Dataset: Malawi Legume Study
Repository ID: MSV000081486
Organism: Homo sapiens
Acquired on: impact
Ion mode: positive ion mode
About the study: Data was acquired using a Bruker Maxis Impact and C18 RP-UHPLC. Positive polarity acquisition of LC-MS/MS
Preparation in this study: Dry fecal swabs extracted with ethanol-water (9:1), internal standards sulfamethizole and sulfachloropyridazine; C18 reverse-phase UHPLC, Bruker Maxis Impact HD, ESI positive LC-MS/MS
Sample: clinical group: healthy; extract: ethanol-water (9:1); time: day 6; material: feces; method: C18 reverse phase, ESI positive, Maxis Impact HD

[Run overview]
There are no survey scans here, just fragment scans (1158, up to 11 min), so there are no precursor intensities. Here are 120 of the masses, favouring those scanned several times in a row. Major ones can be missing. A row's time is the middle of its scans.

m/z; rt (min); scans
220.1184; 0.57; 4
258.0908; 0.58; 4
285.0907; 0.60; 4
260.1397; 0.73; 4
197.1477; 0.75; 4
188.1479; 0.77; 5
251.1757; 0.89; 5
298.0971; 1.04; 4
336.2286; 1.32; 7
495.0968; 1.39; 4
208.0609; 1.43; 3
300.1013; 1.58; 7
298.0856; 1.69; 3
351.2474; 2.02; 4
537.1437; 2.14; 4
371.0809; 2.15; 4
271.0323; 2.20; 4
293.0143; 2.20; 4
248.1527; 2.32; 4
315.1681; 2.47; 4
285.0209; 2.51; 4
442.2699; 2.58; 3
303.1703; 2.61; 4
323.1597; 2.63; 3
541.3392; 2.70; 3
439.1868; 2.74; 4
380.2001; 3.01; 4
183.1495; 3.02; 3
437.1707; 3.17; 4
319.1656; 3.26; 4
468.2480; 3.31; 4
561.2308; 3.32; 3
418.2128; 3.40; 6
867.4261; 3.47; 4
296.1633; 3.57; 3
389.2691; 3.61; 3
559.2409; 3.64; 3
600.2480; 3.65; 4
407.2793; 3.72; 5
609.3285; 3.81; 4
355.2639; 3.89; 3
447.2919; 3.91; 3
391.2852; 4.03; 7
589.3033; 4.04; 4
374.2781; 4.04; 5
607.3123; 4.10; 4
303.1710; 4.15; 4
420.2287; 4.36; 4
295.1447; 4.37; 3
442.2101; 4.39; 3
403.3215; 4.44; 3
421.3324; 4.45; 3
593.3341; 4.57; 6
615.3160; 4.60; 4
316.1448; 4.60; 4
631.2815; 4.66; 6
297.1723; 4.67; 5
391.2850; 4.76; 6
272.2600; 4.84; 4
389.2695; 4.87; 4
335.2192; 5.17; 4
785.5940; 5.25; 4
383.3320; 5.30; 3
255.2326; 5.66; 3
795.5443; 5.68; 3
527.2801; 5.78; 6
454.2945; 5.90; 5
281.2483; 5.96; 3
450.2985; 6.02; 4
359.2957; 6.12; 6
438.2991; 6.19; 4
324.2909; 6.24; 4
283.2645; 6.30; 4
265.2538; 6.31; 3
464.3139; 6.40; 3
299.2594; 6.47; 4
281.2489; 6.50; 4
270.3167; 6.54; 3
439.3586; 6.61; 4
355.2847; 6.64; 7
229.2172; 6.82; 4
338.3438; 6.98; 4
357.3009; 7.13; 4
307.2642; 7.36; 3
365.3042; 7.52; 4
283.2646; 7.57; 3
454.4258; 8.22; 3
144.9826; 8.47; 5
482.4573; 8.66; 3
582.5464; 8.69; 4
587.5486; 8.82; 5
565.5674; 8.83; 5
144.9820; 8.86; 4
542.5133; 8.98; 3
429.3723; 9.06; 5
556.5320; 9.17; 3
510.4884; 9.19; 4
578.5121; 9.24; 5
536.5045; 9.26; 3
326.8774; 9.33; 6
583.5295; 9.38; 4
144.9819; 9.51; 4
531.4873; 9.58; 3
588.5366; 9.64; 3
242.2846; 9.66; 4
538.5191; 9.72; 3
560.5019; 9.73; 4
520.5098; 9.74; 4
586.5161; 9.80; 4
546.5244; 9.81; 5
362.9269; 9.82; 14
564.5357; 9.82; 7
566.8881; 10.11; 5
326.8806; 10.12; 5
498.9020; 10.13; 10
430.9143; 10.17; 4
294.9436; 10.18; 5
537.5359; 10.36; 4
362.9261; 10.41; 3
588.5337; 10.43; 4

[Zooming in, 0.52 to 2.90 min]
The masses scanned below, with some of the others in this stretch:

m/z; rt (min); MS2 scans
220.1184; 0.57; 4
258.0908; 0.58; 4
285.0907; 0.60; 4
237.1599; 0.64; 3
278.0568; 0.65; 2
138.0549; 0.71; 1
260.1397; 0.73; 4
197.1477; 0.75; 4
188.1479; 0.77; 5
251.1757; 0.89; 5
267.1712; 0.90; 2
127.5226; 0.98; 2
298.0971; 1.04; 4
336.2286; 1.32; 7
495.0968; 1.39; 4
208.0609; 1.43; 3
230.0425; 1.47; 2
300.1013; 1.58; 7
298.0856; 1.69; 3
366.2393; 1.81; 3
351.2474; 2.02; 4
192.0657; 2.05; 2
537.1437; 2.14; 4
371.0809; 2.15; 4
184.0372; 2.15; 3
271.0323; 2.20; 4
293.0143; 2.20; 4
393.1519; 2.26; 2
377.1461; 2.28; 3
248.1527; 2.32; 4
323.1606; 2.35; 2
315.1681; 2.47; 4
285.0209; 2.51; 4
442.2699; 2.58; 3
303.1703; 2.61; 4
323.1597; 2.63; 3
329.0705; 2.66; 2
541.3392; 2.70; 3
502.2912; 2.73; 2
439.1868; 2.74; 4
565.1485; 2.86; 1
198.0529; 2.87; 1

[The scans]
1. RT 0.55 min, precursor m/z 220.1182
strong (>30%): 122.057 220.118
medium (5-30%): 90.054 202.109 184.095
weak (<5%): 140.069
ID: Composition C9H18NO5+; not identified further.
Peak formulas, by exact mass:
90.054: C3H8NO2+
202.109: C9H16NO4+
220.118: C9H18NO5+ (precursor)

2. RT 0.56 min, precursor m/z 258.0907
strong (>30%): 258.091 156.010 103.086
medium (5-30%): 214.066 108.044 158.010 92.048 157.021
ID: Likely formula C10H15N3O3S ([M+H]+, ion C10H16N3O3S+). Class: Benzene and substituted derivatives.
Peak formulas, by exact mass:
92.048: C6H6N+
103.086: C4H11N2O+
108.044: C6H6NO+
156.010: C6H6NO2S+
258.091: C10H16N3O3S+ (precursor)

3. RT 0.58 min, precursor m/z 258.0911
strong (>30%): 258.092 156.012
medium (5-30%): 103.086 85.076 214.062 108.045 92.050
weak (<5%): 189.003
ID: Likely formula C10H15N3O3S ([M+H]+, ion C10H16N3O3S+). Class: Benzene and substituted derivatives.
Peak formulas, by exact mass:
85.076: C4H9N2+
92.050: C6H6N+
103.086: C4H11N2O+
108.045: C6H6NO+
156.012: C6H6NO2S+
258.092: C10H16N3O3S+ (precursor)

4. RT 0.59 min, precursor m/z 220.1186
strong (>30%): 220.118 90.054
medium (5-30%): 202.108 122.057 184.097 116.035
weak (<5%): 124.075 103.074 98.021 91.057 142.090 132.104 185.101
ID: [M+H]+ of C9H17NO5. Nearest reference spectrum pantothenic acid, CC(C)(CO)C(O)C(=O)NCCC(=O)O; the fit is partial, so an isomer is as likely. (Organic oxygen compounds > Organooxygen compounds).
Peak formulas, by exact mass:
90.054: C3H8NO2+
116.035: C4H6NO3+
124.075: C7H10NO+
184.097: C9H14NO3+
202.108: C9H16NO4+

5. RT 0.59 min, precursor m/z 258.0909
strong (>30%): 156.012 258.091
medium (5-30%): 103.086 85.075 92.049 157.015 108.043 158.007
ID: Likely formula C10H15N3O3S ([M+H]+, ion C10H16N3O3S+). Class: Benzene and substituted derivatives.
Peak formulas, by exact mass:
85.075: C4H9N2+
92.049: C6H6N+
103.086: C4H11N2O+
156.012: C6H6NO2S+
258.091: C10H16N3O3S+ (precursor)

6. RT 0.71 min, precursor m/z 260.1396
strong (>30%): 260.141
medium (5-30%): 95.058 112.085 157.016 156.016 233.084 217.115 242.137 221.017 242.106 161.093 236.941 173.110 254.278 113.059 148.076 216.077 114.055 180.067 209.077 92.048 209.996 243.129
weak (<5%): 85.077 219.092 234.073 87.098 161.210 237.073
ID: Best ion formula, uncertain: C14H18N3O2+. This scan alone may not settle the call.

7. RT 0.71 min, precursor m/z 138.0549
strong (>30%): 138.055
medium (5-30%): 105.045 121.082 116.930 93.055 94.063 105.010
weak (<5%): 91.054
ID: Best ion formula, uncertain: C7H8NO2+.

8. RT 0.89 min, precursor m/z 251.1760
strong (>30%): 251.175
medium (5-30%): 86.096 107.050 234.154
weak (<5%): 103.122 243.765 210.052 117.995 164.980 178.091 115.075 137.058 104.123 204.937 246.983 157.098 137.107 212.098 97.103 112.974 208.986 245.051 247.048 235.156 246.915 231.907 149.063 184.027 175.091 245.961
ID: Likely formula C14H22N2O2 ([M+H]+, ion C14H23N2O2+).

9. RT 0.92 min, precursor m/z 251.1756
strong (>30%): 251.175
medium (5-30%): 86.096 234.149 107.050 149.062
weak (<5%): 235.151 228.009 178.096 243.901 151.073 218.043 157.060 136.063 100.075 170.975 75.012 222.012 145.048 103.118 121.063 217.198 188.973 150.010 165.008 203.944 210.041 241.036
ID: Likely formula C14H22N2O2 ([M+H]+, ion C14H23N2O2+).
Possible structures for C14H22N2O2 [M+H]+ (probability):
NCCCCCNC(=O)CCc1ccc(O)cc1 (in silico): 0.20
something else: 0.80
Peak formulas, by exact mass:
86.096: C5H12N+
100.075: C5H10NO+
107.050: C7H7O+
234.149: C14H20NO2+
251.175: C14H23N2O2+ (precursor)

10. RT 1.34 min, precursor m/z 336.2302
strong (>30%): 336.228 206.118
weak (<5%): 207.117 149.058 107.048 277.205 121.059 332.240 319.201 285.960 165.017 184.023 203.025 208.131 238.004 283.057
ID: Likely formula C18H29N3O3 ([M+H]+, ion C18H30N3O3+). Class: Phenols.
Possible structures for C18H29N3O3 [M+H]+ (probability):
CC(=O)NCCCCNCCCNC(=O)CCc1ccc(O)cc1 (in silico): 0.22
something else: 0.78
Peak formulas, by exact mass:
206.118: C12H16NO2+
207.117: C16H15+
319.201: C18H27N2O3+
336.228: C18H30N3O3+ (precursor)

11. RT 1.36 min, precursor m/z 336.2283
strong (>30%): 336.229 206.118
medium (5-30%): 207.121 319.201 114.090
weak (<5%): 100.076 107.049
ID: Likely formula C18H29N3O3 ([M+H]+, ion C18H30N3O3+).
Possible structures for C18H29N3O3 [M+H]+ (probability):
CC(=O)NCCCCNCCCNC(=O)CCc1ccc(O)cc1 (in silico): 0.22
something else: 0.78
Peak formulas, by exact mass:
100.076: C5H10NO+
107.049: C7H7O+
206.118: C12H16NO2+
319.201: C18H27N2O3+
336.229: C18H30N3O3+ (precursor)

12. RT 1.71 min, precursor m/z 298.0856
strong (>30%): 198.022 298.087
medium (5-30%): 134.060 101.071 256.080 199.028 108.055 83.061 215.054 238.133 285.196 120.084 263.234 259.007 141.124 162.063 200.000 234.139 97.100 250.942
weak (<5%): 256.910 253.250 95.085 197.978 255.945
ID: Likely formula C12H15N3O4S ([M+H]+, ion C12H16N3O4S+).
Peak formulas, by exact mass:
83.061: C4H7N2+
95.085: C7H11+
97.100: C7H13+
101.071: C4H9N2O+
108.055: C5H6N3+
134.060: C8H8NO+
198.022: C8H8NO3S+
200.000: C7H6NO4S+
298.087: C12H16N3O4S+ (precursor)

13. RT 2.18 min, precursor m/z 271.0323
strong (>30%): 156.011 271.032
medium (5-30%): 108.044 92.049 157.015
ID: Neutral formula C9H10N4O2S2 ([M+H]+); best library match sulfamethizole, SMILES Cc1nnc(NS(=O)(=O)c2ccc(N)cc2)s1. Isomers are not excluded.
Peak formulas, by exact mass:
92.049: C6H6N+
108.044: C6H6NO+
156.011: C6H6NO2S+
271.032: C9H11N4O2S2+ (precursor)

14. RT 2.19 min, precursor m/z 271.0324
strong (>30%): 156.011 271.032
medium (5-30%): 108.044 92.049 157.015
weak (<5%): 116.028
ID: C9H10N4O2S2, seen as [M+H]+. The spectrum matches sulfamethizole, Cc1nnc(NS(=O)(=O)c2ccc(N)cc2)s1 (MSI level 2). Compound class: Benzenoids > Benzene and substituted derivatives.
Peak formulas, by exact mass:
92.049: C6H6N+
108.044: C6H6NO+
116.028: C3H6N3S+
156.011: C6H6NO2S+
271.032: C9H11N4O2S2+ (precursor)

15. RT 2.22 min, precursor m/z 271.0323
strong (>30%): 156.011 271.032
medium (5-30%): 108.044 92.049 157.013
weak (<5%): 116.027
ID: Neutral formula C9H10N4O2S2 ([M+H]+); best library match sulfamethizole, SMILES Cc1nnc(NS(=O)(=O)c2ccc(N)cc2)s1. A positional isomer or stereoisomer could give the same spectrum.
Peak formulas, by exact mass:
92.049: C6H6N+
108.044: C6H6NO+
116.027: C3H6N3S+
156.011: C6H6NO2S+
271.032: C9H11N4O2S2+ (precursor)

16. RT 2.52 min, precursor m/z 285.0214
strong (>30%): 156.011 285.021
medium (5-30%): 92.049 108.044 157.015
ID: Tentative: Sulfachloropyridazine (C10H9ClN4O2S, [M+H]+), c1cc(N)ccc1S(=O)(=O)Nc1ccc(Cl)nn1, or a close isomer. The spectrum does not separate it from Sulfaclozine (Nc1ccc(S(=O)(=O)Nc2cncc(Cl)n2)cc1). (Benzene and substituted derivatives).
Peak formulas, by exact mass:
92.049: C6H6N+
108.044: C6H6NO+
156.011: C6H6NO2S+
285.021: C10H10ClN4O2S+ (precursor)

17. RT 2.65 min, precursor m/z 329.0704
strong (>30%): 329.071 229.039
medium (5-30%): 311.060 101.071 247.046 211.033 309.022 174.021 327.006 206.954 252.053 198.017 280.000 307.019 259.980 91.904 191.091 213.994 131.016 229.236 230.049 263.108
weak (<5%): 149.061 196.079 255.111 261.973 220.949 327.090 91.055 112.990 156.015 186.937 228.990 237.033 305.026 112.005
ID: Losses from the precursor: H2O to 311.060. Low-mass fragments fit 101.071 C4H9N2O+, 91.055 C7H7+.

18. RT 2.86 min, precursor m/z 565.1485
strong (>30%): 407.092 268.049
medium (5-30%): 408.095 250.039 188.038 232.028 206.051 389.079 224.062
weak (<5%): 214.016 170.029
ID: Ranked ion formulas (unconfirmed): C25H29N2O11S+ 0.10.

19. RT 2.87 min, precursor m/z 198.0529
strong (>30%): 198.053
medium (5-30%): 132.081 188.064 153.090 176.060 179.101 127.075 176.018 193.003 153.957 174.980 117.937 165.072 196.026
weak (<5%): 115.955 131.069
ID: Composition C10H9NNaO2+; not identified further. This ion alone may not settle the call.

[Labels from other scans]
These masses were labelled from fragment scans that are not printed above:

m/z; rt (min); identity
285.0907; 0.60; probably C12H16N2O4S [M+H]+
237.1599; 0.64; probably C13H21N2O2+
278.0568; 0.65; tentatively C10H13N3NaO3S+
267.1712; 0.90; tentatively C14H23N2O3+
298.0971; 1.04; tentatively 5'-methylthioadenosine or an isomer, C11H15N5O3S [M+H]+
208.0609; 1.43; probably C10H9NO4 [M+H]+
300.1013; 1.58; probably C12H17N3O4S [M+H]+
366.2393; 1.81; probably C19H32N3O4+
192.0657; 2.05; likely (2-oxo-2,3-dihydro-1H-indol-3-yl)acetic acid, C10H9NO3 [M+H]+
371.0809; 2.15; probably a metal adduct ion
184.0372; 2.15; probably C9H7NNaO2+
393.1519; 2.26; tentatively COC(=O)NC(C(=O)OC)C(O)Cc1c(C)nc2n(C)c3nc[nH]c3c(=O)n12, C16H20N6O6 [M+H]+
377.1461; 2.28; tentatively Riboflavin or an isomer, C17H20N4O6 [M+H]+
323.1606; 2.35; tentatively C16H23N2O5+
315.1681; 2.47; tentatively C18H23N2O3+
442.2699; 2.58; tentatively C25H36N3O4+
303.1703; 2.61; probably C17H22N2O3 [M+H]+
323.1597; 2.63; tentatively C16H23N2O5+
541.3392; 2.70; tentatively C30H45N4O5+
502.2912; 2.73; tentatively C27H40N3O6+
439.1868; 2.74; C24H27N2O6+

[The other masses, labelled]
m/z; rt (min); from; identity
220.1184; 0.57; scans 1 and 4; tentatively pantothenic acid or an isomer, C9H17NO5 [M+H]+
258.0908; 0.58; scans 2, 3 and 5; probably C10H15N3O3S [M+H]+
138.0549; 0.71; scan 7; tentatively C7H8NO2+
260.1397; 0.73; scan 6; tentatively C14H18N3O2+
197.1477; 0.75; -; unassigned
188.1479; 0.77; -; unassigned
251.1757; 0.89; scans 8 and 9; probably C14H22N2O2 [M+H]+
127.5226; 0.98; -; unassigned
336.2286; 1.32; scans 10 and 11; probably C18H29N3O3 [M+H]+
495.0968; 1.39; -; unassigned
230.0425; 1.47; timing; probably [M+Na]+ of the molecule that gives 208.0609 (C10H9NO4)
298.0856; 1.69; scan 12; probably C12H15N3O4S [M+H]+
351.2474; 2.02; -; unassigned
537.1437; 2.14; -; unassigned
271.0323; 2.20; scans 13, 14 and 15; putatively sulfamethizole, C9H10N4O2S2 [M+H]+, often an added standard
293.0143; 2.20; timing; probably [M+Na]+ of the molecule that gives 271.0323 (putatively sulfamethizole), often an added standard
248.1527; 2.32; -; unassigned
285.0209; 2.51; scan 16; tentatively Sulfachloropyridazine or an isomer, C10H9ClN4O2S [M+H]+, often an added standard
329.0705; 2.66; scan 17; unassigned
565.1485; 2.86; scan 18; unassigned
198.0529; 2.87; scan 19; probably C10H9NNaO2+

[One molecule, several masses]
- At 1.43 min, 2 masses probably come from one molecule, C10H9NO4: 208.0609 [M+H]+ and 230.0425 [M+Na]+.
- At 2.20 min, 2 masses probably come from one molecule, putatively sulfamethizole (C9H10N4O2S2), often an added standard: 271.0323 [M+H]+ and 293.0143 [M+Na]+.